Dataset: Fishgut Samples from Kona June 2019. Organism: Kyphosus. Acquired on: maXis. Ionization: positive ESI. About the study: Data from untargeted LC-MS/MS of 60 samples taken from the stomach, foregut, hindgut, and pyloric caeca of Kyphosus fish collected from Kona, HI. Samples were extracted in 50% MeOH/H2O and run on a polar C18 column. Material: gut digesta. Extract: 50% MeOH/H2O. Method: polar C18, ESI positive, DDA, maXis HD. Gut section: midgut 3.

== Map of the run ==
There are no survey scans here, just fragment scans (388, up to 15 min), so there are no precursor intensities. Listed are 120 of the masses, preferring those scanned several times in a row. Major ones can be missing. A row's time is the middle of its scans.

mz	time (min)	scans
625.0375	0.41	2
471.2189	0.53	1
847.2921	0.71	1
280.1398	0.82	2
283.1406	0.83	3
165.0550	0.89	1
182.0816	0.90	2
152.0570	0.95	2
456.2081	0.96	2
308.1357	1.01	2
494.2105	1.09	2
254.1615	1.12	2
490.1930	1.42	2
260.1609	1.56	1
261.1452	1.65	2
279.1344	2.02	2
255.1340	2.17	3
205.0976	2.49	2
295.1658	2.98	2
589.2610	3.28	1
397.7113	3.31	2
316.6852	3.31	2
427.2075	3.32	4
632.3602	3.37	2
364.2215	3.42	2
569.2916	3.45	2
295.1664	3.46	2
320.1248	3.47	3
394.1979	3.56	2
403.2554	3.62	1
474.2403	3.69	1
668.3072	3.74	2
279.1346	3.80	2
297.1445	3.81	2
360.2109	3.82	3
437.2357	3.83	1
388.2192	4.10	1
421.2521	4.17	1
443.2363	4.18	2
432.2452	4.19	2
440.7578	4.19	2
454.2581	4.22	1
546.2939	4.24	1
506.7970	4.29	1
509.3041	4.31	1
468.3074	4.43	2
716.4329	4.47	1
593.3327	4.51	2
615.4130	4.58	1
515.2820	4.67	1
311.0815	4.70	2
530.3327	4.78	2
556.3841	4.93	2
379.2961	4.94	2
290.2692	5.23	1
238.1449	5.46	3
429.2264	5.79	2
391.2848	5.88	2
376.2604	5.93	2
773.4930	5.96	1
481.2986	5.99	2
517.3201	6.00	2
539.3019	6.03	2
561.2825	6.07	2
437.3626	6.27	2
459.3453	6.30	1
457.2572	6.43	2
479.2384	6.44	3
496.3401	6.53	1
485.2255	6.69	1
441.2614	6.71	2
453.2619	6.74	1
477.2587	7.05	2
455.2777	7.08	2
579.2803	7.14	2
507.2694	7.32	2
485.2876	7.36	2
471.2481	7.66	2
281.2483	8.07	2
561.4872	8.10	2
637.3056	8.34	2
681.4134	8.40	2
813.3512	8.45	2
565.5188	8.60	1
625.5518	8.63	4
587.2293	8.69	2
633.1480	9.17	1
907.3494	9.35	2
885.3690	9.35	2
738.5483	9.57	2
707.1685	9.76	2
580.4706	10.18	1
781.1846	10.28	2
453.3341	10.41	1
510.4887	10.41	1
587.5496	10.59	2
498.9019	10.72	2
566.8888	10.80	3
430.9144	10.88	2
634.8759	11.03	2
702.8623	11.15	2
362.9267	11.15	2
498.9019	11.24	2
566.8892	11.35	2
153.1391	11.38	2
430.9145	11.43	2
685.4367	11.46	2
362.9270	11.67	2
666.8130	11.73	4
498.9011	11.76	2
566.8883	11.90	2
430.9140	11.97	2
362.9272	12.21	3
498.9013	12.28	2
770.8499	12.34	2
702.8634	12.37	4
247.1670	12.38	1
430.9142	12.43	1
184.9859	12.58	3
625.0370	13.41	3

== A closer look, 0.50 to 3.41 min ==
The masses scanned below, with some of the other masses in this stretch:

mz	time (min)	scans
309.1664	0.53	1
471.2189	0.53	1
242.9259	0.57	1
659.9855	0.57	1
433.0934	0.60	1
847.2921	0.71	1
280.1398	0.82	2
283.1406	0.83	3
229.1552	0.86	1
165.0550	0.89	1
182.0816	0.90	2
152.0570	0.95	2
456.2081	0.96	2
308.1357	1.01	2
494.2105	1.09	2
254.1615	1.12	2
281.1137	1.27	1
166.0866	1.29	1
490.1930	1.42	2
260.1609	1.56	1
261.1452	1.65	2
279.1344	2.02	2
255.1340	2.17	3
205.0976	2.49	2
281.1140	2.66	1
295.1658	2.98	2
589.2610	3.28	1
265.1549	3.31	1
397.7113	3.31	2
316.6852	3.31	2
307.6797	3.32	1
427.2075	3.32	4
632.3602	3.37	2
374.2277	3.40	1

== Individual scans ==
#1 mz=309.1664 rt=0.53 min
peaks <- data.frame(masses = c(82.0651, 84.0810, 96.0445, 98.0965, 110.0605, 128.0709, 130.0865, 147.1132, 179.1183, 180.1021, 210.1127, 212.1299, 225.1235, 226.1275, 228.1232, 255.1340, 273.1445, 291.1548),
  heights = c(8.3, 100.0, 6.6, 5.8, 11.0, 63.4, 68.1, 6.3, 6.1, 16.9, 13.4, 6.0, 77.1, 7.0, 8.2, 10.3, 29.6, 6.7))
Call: Formula C12H24N2O7, ion [M+H]+. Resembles fructosyl-lysine (NC(CCCCNCC(=O)C(O)C(O)C(O)CO)C(=O)O) but not peak for peak; possibly an isomer.
Peak formulas, by exact mass:
- m/z 82.0651 C5H8N+
- m/z 84.0810 C5H10N+
- m/z 96.0445 C5H6NO+
- m/z 98.0965 C6H12N+
- m/z 110.0605 C6H8NO+
- m/z 128.0709 C6H10NO2+
- m/z 130.0865 C6H12NO2+
- m/z 147.1132 C6H15N2O2+
- m/z 180.1021 C10H14NO2+
- m/z 225.1235 C11H17N2O3+
- m/z 255.1340 C12H19N2O4+
- m/z 273.1445 C12H21N2O5+
- m/z 291.1548 C12H23N2O6+

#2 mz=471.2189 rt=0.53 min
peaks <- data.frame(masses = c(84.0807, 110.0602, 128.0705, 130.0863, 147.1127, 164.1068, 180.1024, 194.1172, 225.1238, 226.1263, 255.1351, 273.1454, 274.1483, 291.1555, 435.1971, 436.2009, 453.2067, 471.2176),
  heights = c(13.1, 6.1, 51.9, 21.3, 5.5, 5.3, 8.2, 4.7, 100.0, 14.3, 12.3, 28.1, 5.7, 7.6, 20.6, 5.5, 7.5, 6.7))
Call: The ion is C18H35N2O12+. (p = 0.98).
Peak formulas, by exact mass:
- m/z 84.0807 C5H10N+
- m/z 110.0602 C6H8NO+
- m/z 128.0705 C6H10NO2+
- m/z 130.0863 C6H12NO2+
- m/z 147.1127 C6H15N2O2+
- m/z 164.1068 C10H14NO+
- m/z 180.1024 C10H14NO2+
- m/z 194.1172 C11H16NO2+
- m/z 225.1238 C11H17N2O3+
- m/z 255.1351 C12H19N2O4+
- m/z 273.1454 C12H21N2O5+
- m/z 291.1555 C12H23N2O6+
- m/z 435.1971 C18H31N2O10+
- m/z 471.2176 precursor

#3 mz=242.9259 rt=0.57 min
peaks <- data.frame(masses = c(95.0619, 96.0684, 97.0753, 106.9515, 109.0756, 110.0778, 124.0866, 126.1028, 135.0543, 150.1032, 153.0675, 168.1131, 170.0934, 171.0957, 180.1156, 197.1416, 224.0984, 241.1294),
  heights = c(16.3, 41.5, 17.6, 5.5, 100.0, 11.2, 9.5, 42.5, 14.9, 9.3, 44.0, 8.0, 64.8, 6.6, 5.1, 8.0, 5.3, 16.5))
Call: Formula: undetermined. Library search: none.

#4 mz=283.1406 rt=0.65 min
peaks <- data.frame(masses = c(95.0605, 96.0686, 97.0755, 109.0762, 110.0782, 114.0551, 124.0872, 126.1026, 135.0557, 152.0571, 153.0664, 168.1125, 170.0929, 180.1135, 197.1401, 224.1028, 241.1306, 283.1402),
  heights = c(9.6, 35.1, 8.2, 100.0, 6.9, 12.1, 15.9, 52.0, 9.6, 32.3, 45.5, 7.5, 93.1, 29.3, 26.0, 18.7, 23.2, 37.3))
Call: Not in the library, but it fragments like Anserine (Cn1cncc1CC(N=C(O)CCN)C(=O)O) offset by +42.0106 = +C2H2O. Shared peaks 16, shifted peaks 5. Likely C12H18N4O4, observed as [M+H]+. The link is tentative.
Peak formulas, by exact mass:
- m/z 95.0605 C5H7N2+
- m/z 97.0755 C5H9N2+
- m/z 109.0762 C6H9N2+
- m/z 114.0551 C5H8NO2+
- m/z 124.0872 C6H10N3+
- m/z 126.1026 C6H12N3+
- m/z 135.0557 C7H7N2O+
- m/z 153.0664 C7H9N2O2+
- m/z 170.0929 C7H12N3O2+
- m/z 180.1135 C9H14N3O+
- m/z 197.1401 C9H17N4O+
- m/z 224.1028 C10H14N3O3+
- m/z 241.1306 C10H17N4O3+
- m/z 283.1402 precursor

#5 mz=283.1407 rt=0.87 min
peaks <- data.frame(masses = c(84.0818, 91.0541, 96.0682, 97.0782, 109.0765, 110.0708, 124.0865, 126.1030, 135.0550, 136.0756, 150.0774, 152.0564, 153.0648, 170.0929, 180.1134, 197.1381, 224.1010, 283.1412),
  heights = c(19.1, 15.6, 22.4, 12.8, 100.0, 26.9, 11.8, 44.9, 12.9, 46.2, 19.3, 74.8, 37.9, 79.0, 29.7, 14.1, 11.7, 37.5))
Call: Ion C12H19N4O4+, likely [M+H]+ of C12H18N4O4; structure open. (p = 0.80).
Peak formulas, by exact mass:
- m/z 84.0818 C5H10N+
- m/z 91.0541 C7H7+
- m/z 109.0765 C6H9N2+
- m/z 110.0708 C5H8N3+
- m/z 124.0865 C6H10N3+
- m/z 126.1030 C6H12N3+
- m/z 135.0550 C7H7N2O+
- m/z 136.0756 C8H10NO+
- m/z 150.0774 C5H12NO4+
- m/z 170.0929 C7H12N3O2+
- m/z 180.1134 C9H14N3O+
- m/z 283.1412 precursor
Ranked candidates for C12H18N4O4 [M+H]+:
- CC(=O)NCCC(=O)NC(Cc1cncn1C)C(=O)O (in silico) 12%
- Cn1cncc1CC(NC(=O)CCCNC=O)C(=O)O (in silico) 7%
- CC(=O)NC(C)C(=O)NC(Cc1cn(C)cn1)C(=O)O (in silico) 3%
- not listed 78%

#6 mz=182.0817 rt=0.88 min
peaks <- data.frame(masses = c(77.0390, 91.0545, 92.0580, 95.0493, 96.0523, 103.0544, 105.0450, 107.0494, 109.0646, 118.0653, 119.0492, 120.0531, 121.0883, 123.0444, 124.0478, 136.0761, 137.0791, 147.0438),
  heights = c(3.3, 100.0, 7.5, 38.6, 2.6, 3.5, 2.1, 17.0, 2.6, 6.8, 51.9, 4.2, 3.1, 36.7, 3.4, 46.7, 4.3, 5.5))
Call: Level 2: Tyrosine | C9H11NO3 | [M+H]+ | NC(Cc1ccc(O)cc1)C(=O)O No standard was run, so an isomer is possible.
Peak formulas, by exact mass:
- m/z 77.0390 C6H5+ phenyl
- m/z 91.0545 C7H7+ benzyl/tropylium
- m/z 95.0493 C6H7O+
- m/z 103.0544 C8H7+
- m/z 107.0494 C7H7O+ hydroxybenzyl
- m/z 109.0646 C7H9O+
- m/z 118.0653 C8H8N+
- m/z 119.0492 C8H7O+
- m/z 123.0444 C7H7O2+
- m/z 136.0761 C8H10NO+ tyrosine immonium
- m/z 147.0438 C9H7O2+

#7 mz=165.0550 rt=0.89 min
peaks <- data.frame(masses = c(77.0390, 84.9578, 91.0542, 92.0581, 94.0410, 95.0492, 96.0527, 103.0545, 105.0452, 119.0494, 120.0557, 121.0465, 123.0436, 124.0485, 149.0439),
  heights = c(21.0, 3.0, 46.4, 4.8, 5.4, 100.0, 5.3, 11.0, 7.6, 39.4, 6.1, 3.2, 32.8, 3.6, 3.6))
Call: Elutes with scan 6, and together they fit one molecule, C9H11NO3, as [M+H]+ there and [M+H-NH3]+ here. The ion is then C9H9O3+.
Peak formulas, by exact mass:
- m/z 77.0390 C6H5+
- m/z 91.0542 C7H7+
- m/z 95.0492 C6H7O+
- m/z 103.0545 C8H7+
- m/z 119.0494 C8H7O+
- m/z 123.0436 C7H7O2+

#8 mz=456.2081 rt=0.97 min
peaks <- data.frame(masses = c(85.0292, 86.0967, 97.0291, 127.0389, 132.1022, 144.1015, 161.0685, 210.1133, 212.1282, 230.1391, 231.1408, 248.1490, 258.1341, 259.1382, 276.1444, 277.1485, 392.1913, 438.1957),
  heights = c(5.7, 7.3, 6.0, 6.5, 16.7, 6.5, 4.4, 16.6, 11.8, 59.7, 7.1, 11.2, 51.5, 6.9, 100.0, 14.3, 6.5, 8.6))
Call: Ion C18H34NO12+, likely [M+H]+ of C18H33NO12; structure open. (p = 0.98).
Peak formulas, by exact mass:
- m/z 85.0292 C4H5O2+
- m/z 86.0967 C5H12N+
- m/z 97.0291 C5H5O2+
- m/z 127.0389 C6H7O3+
- m/z 132.1022 C6H14NO2+
- m/z 144.1015 C7H14NO2+
- m/z 210.1133 C11H16NO3+
- m/z 212.1282 C11H18NO3+
- m/z 230.1391 C11H20NO4+
- m/z 248.1490 C11H22NO5+
- m/z 258.1341 C12H20NO5+
- m/z 276.1444 C12H22NO6+
- m/z 392.1913 C17H30NO9+
Ranked candidates for C18H33NO12 [M+H]+:
- CC(C)CC(NCC1(O)OCC(O)C(OC2OC(CO)C(O)C(O)C2O)C1O)C(=O)O 23%
- CC(C)CC(NCC1(O)OC(CO)C(OC2OC(CO)C(O)C(O)C2O)C1O)C(=O)O 13%
- not listed 64%

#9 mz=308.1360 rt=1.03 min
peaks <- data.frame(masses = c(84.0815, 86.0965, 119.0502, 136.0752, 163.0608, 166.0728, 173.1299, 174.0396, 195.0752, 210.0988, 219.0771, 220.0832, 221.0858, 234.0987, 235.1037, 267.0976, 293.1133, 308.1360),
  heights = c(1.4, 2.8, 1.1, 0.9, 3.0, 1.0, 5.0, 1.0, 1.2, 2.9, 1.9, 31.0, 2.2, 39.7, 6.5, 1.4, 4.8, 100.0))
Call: Fragments with one fitting formula: 163.0608 C6H11O5+, 86.0965 C5H12N+. Formula: undetermined. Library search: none.

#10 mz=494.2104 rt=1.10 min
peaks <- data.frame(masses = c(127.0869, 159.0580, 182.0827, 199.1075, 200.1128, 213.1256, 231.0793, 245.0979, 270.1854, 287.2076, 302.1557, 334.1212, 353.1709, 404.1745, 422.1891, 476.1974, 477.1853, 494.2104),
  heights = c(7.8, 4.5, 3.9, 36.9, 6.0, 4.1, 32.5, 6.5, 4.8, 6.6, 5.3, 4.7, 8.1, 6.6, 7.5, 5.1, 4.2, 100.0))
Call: Losses from the precursor: NH3 to 477.1853. Fragments with one fitting formula: 127.0869 C6H11N2O+. Formula: undetermined. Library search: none.

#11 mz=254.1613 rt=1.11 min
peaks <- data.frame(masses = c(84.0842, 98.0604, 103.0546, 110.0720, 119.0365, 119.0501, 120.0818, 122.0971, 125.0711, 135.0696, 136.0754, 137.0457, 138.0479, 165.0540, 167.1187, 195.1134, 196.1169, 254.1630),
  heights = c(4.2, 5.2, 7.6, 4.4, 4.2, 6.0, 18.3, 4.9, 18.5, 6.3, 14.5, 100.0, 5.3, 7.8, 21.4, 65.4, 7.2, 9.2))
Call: Ion C11H20N5O2+, likely [M+H]+ of C11H19N5O2; structure open. (p = 0.90). Class: Carboxylic acids and derivatives.
Peak formulas, by exact mass:
- m/z 98.0604 C5H8NO+
- m/z 103.0546 C8H7+
- m/z 110.0720 C5H8N3+
- m/z 119.0501 C8H7O+
- m/z 122.0971 C8H12N+
- m/z 125.0711 C6H9N2O+
- m/z 136.0754 C8H10NO+
- m/z 137.0457 C5H5N4O+
- m/z 167.1187 C9H15N2O+
- m/z 195.1134 C10H15N2O2+
- m/z 254.1630 precursor
Ranked candidates for C11H19N5O2 [M+H]+:
- Verpacamide A, NC(N)=NCCCC1NC(=O)C2CCCN2C1=O 51%
- not listed 49%

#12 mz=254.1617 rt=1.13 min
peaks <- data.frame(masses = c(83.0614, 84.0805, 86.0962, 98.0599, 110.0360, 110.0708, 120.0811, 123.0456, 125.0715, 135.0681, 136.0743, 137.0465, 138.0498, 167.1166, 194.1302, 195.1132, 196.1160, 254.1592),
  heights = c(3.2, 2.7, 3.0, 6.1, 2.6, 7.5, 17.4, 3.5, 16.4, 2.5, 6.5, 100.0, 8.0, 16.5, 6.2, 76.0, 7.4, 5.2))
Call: Ion C11H20N5O2+, likely [M+H]+ of C11H19N5O2; structure open. (p = 0.93).
Peak formulas, by exact mass:
- m/z 98.0599 C5H8NO+
- m/z 110.0708 C5H8N3+
- m/z 125.0715 C6H9N2O+
- m/z 137.0465 C5H5N4O+
- m/z 167.1166 C7H13N5+•
- m/z 194.1302 C10H16N3O+
- m/z 195.1132 C10H15N2O2+
- m/z 254.1592 precursor
Ranked candidates for C11H19N5O2 [M+H]+:
- Verpacamide A, NC(N)=NCCCC1NC(=O)C2CCCN2C1=O 51%
- not listed 49%

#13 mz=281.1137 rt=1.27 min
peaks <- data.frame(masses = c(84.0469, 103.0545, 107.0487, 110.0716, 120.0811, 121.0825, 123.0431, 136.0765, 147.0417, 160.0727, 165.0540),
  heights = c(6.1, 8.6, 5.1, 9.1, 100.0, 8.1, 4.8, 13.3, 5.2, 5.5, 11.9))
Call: Ion C13H17N2O5+, likely [M+H]+ of C13H16N2O5; structure open. (p = 0.72).
Peak formulas, by exact mass:
- m/z 103.0545 C8H7+
- m/z 107.0487 C7H7O+
- m/z 136.0765 C8H10NO+
- m/z 165.0540 C9H9O3+
Ranked candidates for C13H16N2O5 [M+H]+:
- H-phe-asp-oh, NC(Cc1ccccc1)C(=O)NC(CC(=O)O)C(=O)O 46%
- not listed 54%

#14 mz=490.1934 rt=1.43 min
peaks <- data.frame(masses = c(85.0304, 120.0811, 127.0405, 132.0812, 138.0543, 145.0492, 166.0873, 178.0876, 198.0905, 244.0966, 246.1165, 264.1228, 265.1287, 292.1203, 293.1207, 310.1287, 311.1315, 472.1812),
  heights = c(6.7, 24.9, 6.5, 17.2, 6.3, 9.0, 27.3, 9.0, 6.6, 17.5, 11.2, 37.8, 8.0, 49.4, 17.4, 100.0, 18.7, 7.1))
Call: Ion C21H32NO12+, likely [M+H]+ of C21H31NO12; structure open. (p = 0.98).
Peak formulas, by exact mass:
- m/z 132.0812 C9H10N+
- m/z 138.0543 C7H8NO2+
- m/z 145.0492 C6H9O4+
- m/z 166.0873 C9H12NO2+
- m/z 178.0876 C10H12NO2+
- m/z 244.0966 C14H14NO3+
- m/z 264.1228 C14H18NO4+
- m/z 310.1287 C15H20NO6+
- m/z 472.1812 C21H30NO11+
Ranked candidates for C21H31NO12 [M+H]+:
- O=C(O)C(Cc1ccccc1)NCC1(O)OCC(O)C(OC2OC(CO)C(O)C(O)C2O)C1O 24%
- O=C(O)C(Cc1ccccc1)NCC1(O)OC(CO)C(OC2OC(CO)C(O)C(O)C2O)C1O (in silico) 6%
- not listed 70%

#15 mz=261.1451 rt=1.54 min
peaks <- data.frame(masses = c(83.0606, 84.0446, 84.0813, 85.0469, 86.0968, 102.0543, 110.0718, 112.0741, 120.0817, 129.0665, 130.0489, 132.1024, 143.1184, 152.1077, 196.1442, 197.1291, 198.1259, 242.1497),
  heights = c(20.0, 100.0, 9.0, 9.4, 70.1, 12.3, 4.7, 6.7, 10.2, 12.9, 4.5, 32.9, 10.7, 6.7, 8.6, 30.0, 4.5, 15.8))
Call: Ion C11H21N2O5+, likely [M+H]+ of C11H20N2O5; structure open. (p = 0.95).
Peak formulas, by exact mass:
- m/z 83.0606 C4H7N2+
- m/z 84.0446 C4H6NO+
- m/z 84.0813 C5H10N+
- m/z 86.0968 C5H12N+
- m/z 102.0543 C4H8NO2+
- m/z 129.0665 C5H9N2O2+
- m/z 132.1024 C6H14NO2+
- m/z 143.1184 C7H15N2O+
- m/z 152.1077 C9H14NO+
- m/z 197.1291 C10H17N2O2+
Ranked candidates for C11H20N2O5 [M+H]+:
- glutamylisoleucine, CCC(C)C(NC(=O)C(N)CCC(=O)O)C(=O)O 43%
- Glu-Leu, CC(C)CC(NC(=O)C(N)CCC(=O)O)C(=O)O 3%
- gamma-Glu-Ile, CCC(C)C(NC(=O)CCC(N)C(=O)O)C(=O)O 3%
- not listed 51%

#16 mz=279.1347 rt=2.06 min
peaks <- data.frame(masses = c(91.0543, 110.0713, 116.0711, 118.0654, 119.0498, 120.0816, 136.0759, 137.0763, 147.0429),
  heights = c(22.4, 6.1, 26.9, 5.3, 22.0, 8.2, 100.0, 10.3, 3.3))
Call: Formula C14H18N2O4, ion [M+H]+. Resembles tyrosyl-proline (NC(Cc1ccc(O)cc1)C(=O)N1CCCC1C(=O)O) but not peak for peak; possibly an isomer.
Peak formulas, by exact mass:
- m/z 91.0543 C7H7+
- m/z 116.0711 C5H10NO2+
- m/z 118.0654 C8H8N+
- m/z 119.0498 C8H7O+
- m/z 136.0759 C8H10NO+

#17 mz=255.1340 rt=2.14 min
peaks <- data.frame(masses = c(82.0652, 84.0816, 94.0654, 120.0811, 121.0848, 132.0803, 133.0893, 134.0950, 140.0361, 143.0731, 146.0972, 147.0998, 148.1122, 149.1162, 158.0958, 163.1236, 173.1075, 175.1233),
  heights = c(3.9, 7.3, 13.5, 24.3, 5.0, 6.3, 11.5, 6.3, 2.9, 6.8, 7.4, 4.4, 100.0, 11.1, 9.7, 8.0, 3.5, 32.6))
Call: Ion C12H19N2O4+, likely [M+H]+ of C12H18N2O4; structure open. (p = 0.90).
Peak formulas, by exact mass:
- m/z 84.0816 C5H10N+
- m/z 94.0654 C6H8N+
- m/z 132.0803 C9H10N+
- m/z 133.0893 C9H11N+•
- m/z 146.0972 C10H12N+
- m/z 148.1122 C10H14N+
- m/z 158.0958 C11H12N+
- m/z 163.1236 C10H15N2+
- m/z 175.1233 C11H15N2+

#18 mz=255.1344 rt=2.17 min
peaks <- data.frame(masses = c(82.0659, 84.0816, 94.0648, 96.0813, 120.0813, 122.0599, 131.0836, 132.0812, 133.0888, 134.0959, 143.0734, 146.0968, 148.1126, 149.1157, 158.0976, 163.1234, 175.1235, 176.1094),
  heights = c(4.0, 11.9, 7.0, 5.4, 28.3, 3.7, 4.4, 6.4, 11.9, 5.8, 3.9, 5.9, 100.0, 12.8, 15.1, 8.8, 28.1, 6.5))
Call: Ion C12H19N2O4+, likely [M+H]+ of C12H18N2O4; structure open. (p = 0.90).
Peak formulas, by exact mass:
- m/z 82.0659 C5H8N+
- m/z 84.0816 C5H10N+
- m/z 94.0648 C6H8N+
- m/z 96.0813 C6H10N+
- m/z 132.0812 C9H10N+
- m/z 133.0888 C9H11N+•
- m/z 134.0959 C9H12N+
- m/z 146.0968 C10H12N+
- m/z 148.1126 C10H14N+
- m/z 158.0976 C11H12N+
- m/z 163.1234 C10H15N2+
- m/z 175.1235 C11H15N2+

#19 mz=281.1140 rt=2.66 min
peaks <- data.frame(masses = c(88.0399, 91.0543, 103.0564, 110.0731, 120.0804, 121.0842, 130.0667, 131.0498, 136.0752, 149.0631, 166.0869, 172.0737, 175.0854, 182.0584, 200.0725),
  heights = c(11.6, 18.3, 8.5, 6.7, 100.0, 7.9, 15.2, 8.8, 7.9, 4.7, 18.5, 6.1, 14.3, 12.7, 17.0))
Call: Putatively Asp-Phe (C13H16N2O5, [M+H]+): NC(CC(=O)O)C(=O)NC(Cc1ccccc1)C(=O)O Regioisomers cannot be ruled out by MS2.
Peak formulas, by exact mass:
- m/z 88.0399 C3H6NO2+
- m/z 91.0543 C7H7+ benzyl/tropylium
- m/z 131.0498 C9H7O+
- m/z 166.0869 C9H12NO2+
- m/z 182.0584 C9H10O4+•

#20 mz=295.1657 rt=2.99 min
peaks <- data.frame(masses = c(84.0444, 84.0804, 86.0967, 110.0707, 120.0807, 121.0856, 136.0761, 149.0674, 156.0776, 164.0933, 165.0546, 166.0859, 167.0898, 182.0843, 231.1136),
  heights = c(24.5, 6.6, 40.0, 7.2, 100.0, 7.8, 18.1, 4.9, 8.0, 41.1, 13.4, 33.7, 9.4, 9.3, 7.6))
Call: Ion C15H23N2O4+, likely [M+H]+ of C15H22N2O4; structure open. (p = 0.76).
Peak formulas, by exact mass:
- m/z 84.0444 C4H6NO+
- m/z 84.0804 C5H10N+
- m/z 86.0967 C5H12N+
- m/z 136.0761 C8H10NO+
- m/z 165.0546 C9H9O3+
- m/z 166.0859 C9H12NO2+
- m/z 231.1136 C13H15N2O2+
Ranked candidates for C15H22N2O4 [M+H]+:
- 2-(6-aminohexanoylamino)-3-(4-hydroxyphenyl)propanoic acid, NCCCCCC(=O)NC(Cc1ccc(O)cc1)C(=O)O 14%
- H-Leu-Tyr-OH, CC(C)CC(N)C(=O)NC(Cc1ccc(O)cc1)C(=O)O 13%
- Ile-Tyr, CCC(C)C(N)C(=O)NC(Cc1ccc(O)cc1)C(=O)O 4%
- not listed 69%

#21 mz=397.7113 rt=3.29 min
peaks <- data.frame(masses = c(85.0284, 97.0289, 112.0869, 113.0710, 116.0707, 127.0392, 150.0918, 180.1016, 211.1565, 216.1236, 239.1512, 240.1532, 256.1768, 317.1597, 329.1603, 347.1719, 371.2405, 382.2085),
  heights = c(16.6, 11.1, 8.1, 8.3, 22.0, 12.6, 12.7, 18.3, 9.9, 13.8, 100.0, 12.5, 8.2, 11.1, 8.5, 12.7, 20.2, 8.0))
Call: Fragments with one fitting formula: 150.0918 C9H12NO+, 127.0392 C6H7O3+, 116.0707 C5H10NO2+, 113.0710 C5H9N2O+, 112.0869 C5H10N3+, 97.0289 C5H5O2+, 85.0284 C4H5O2+. Formula: undetermined. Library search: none.

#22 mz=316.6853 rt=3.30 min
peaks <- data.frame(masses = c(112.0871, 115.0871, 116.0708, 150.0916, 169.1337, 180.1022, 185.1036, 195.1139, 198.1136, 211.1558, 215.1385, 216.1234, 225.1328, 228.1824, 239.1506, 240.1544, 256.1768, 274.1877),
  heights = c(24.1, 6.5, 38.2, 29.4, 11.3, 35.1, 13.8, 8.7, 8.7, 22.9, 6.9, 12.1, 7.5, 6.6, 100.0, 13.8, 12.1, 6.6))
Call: Fragments with one fitting formula: 116.0708 C5H10NO2+, 115.0871 C5H11N2O+, 112.0871 C5H10N3+. Formula: undetermined. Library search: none.

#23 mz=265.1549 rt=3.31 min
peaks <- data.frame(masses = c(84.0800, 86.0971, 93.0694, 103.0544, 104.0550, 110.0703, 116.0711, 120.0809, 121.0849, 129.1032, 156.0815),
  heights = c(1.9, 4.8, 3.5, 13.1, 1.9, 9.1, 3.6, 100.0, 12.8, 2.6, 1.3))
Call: [M+H]+ of C14H20N2O3: Phenylalanylvaline, CC(C)C(NC(=O)C(N)Cc1ccccc1)C(=O)O, or an isomer much like it. (p = 0.91).
Peak formulas, by exact mass:
- m/z 86.0971 C5H12N+
- m/z 103.0544 C8H7+

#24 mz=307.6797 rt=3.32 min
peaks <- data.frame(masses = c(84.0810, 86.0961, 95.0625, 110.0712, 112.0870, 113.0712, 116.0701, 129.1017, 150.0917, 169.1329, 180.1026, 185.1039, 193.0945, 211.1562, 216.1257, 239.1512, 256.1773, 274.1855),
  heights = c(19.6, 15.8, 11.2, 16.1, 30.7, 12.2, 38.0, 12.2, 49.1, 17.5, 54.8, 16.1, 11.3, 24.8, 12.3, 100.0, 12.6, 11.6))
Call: Fragments with one fitting formula: 86.0961 C5H12N+, 84.0810 C5H10N+. Commonly read as 86.0961 (leucine or isoleucine immonium), 84.0810 (lysine or pipecolate immonium), though other structures fit. Formula: undetermined. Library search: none.

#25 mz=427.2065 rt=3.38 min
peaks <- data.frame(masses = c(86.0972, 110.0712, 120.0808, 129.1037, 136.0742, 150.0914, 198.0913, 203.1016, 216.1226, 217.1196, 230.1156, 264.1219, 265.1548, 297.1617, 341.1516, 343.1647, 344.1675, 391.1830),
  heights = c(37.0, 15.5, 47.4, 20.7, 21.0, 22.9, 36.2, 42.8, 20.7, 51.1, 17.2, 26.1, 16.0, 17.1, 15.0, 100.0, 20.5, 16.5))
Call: Ion C20H31N2O8+, likely [M+H]+ of C20H30N2O8; structure open. (p = 0.88). Class: Carboxylic acids and derivatives. This scan alone may not settle the call.
Peak formulas, by exact mass:
- m/z 86.0972 C5H12N+
- m/z 150.0914 C9H12NO+
- m/z 198.0913 C13H12NO+
- m/z 216.1226 C10H18NO4+
- m/z 217.1196 C9H17N2O4+
- m/z 265.1548 C14H21N2O3+
- m/z 341.1516 C19H21N2O4+
- m/z 343.1647 C19H23N2O4+
Ranked candidates for C20H30N2O8 [M+H]+:
- CC(C)C(NC(=O)C(Cc1ccccc1)NCC(=O)C(O)C(O)C(O)CO)C(=O)O (in silico) 11%
- not listed 89%

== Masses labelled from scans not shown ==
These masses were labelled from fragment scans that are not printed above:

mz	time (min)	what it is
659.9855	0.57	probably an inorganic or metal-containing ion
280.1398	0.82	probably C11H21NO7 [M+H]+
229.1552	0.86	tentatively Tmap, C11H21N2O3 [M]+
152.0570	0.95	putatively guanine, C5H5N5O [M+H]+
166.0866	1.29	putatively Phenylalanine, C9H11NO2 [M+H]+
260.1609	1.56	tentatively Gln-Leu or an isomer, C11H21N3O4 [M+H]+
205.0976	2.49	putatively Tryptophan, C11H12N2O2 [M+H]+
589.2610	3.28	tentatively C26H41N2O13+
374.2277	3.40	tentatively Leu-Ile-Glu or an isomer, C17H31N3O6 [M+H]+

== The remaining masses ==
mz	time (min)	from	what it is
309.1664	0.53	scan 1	tentatively fructosyl-lysine or an isomer, C12H24N2O7 [M+H]+
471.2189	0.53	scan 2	C18H35N2O12+
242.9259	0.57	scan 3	unknown
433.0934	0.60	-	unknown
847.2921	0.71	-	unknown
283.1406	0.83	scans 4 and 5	probably C12H18N4O4 [M+H]+
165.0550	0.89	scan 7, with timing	probably [M+H-NH3]+ of the molecule that gives 182.0816 (putatively Tyrosine)
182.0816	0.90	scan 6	putatively Tyrosine, C9H11NO3 [M+H]+
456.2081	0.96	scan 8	probably C18H33NO12 [M+H]+
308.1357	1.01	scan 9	unknown
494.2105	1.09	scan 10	unknown
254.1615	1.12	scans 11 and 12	probably C11H19N5O2 [M+H]+
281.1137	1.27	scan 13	probably C13H16N2O5 [M+H]+
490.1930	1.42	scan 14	probably C21H31NO12 [M+H]+
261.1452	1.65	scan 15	probably C11H20N2O5 [M+H]+
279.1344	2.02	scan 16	tentatively tyrosyl-proline or an isomer, C14H18N2O4 [M+H]+
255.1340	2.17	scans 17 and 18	probably C12H18N2O4 [M+H]+
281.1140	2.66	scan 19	putatively Asp-Phe, C13H16N2O5 [M+H]+
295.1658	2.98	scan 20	probably C15H22N2O4 [M+H]+
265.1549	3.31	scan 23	Phenylalanylvaline or an isomer, C14H20N2O3 [M+H]+
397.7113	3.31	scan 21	unknown
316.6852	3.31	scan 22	unknown
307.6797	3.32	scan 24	unknown
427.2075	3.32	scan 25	probably C20H30N2O8 [M+H]+
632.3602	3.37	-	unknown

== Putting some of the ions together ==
- At 0.90 min, 2 masses probably come from one molecule, putatively Tyrosine (C9H11NO3): 182.0816 [M+H]+ and 165.0550 [M+H-NH3]+.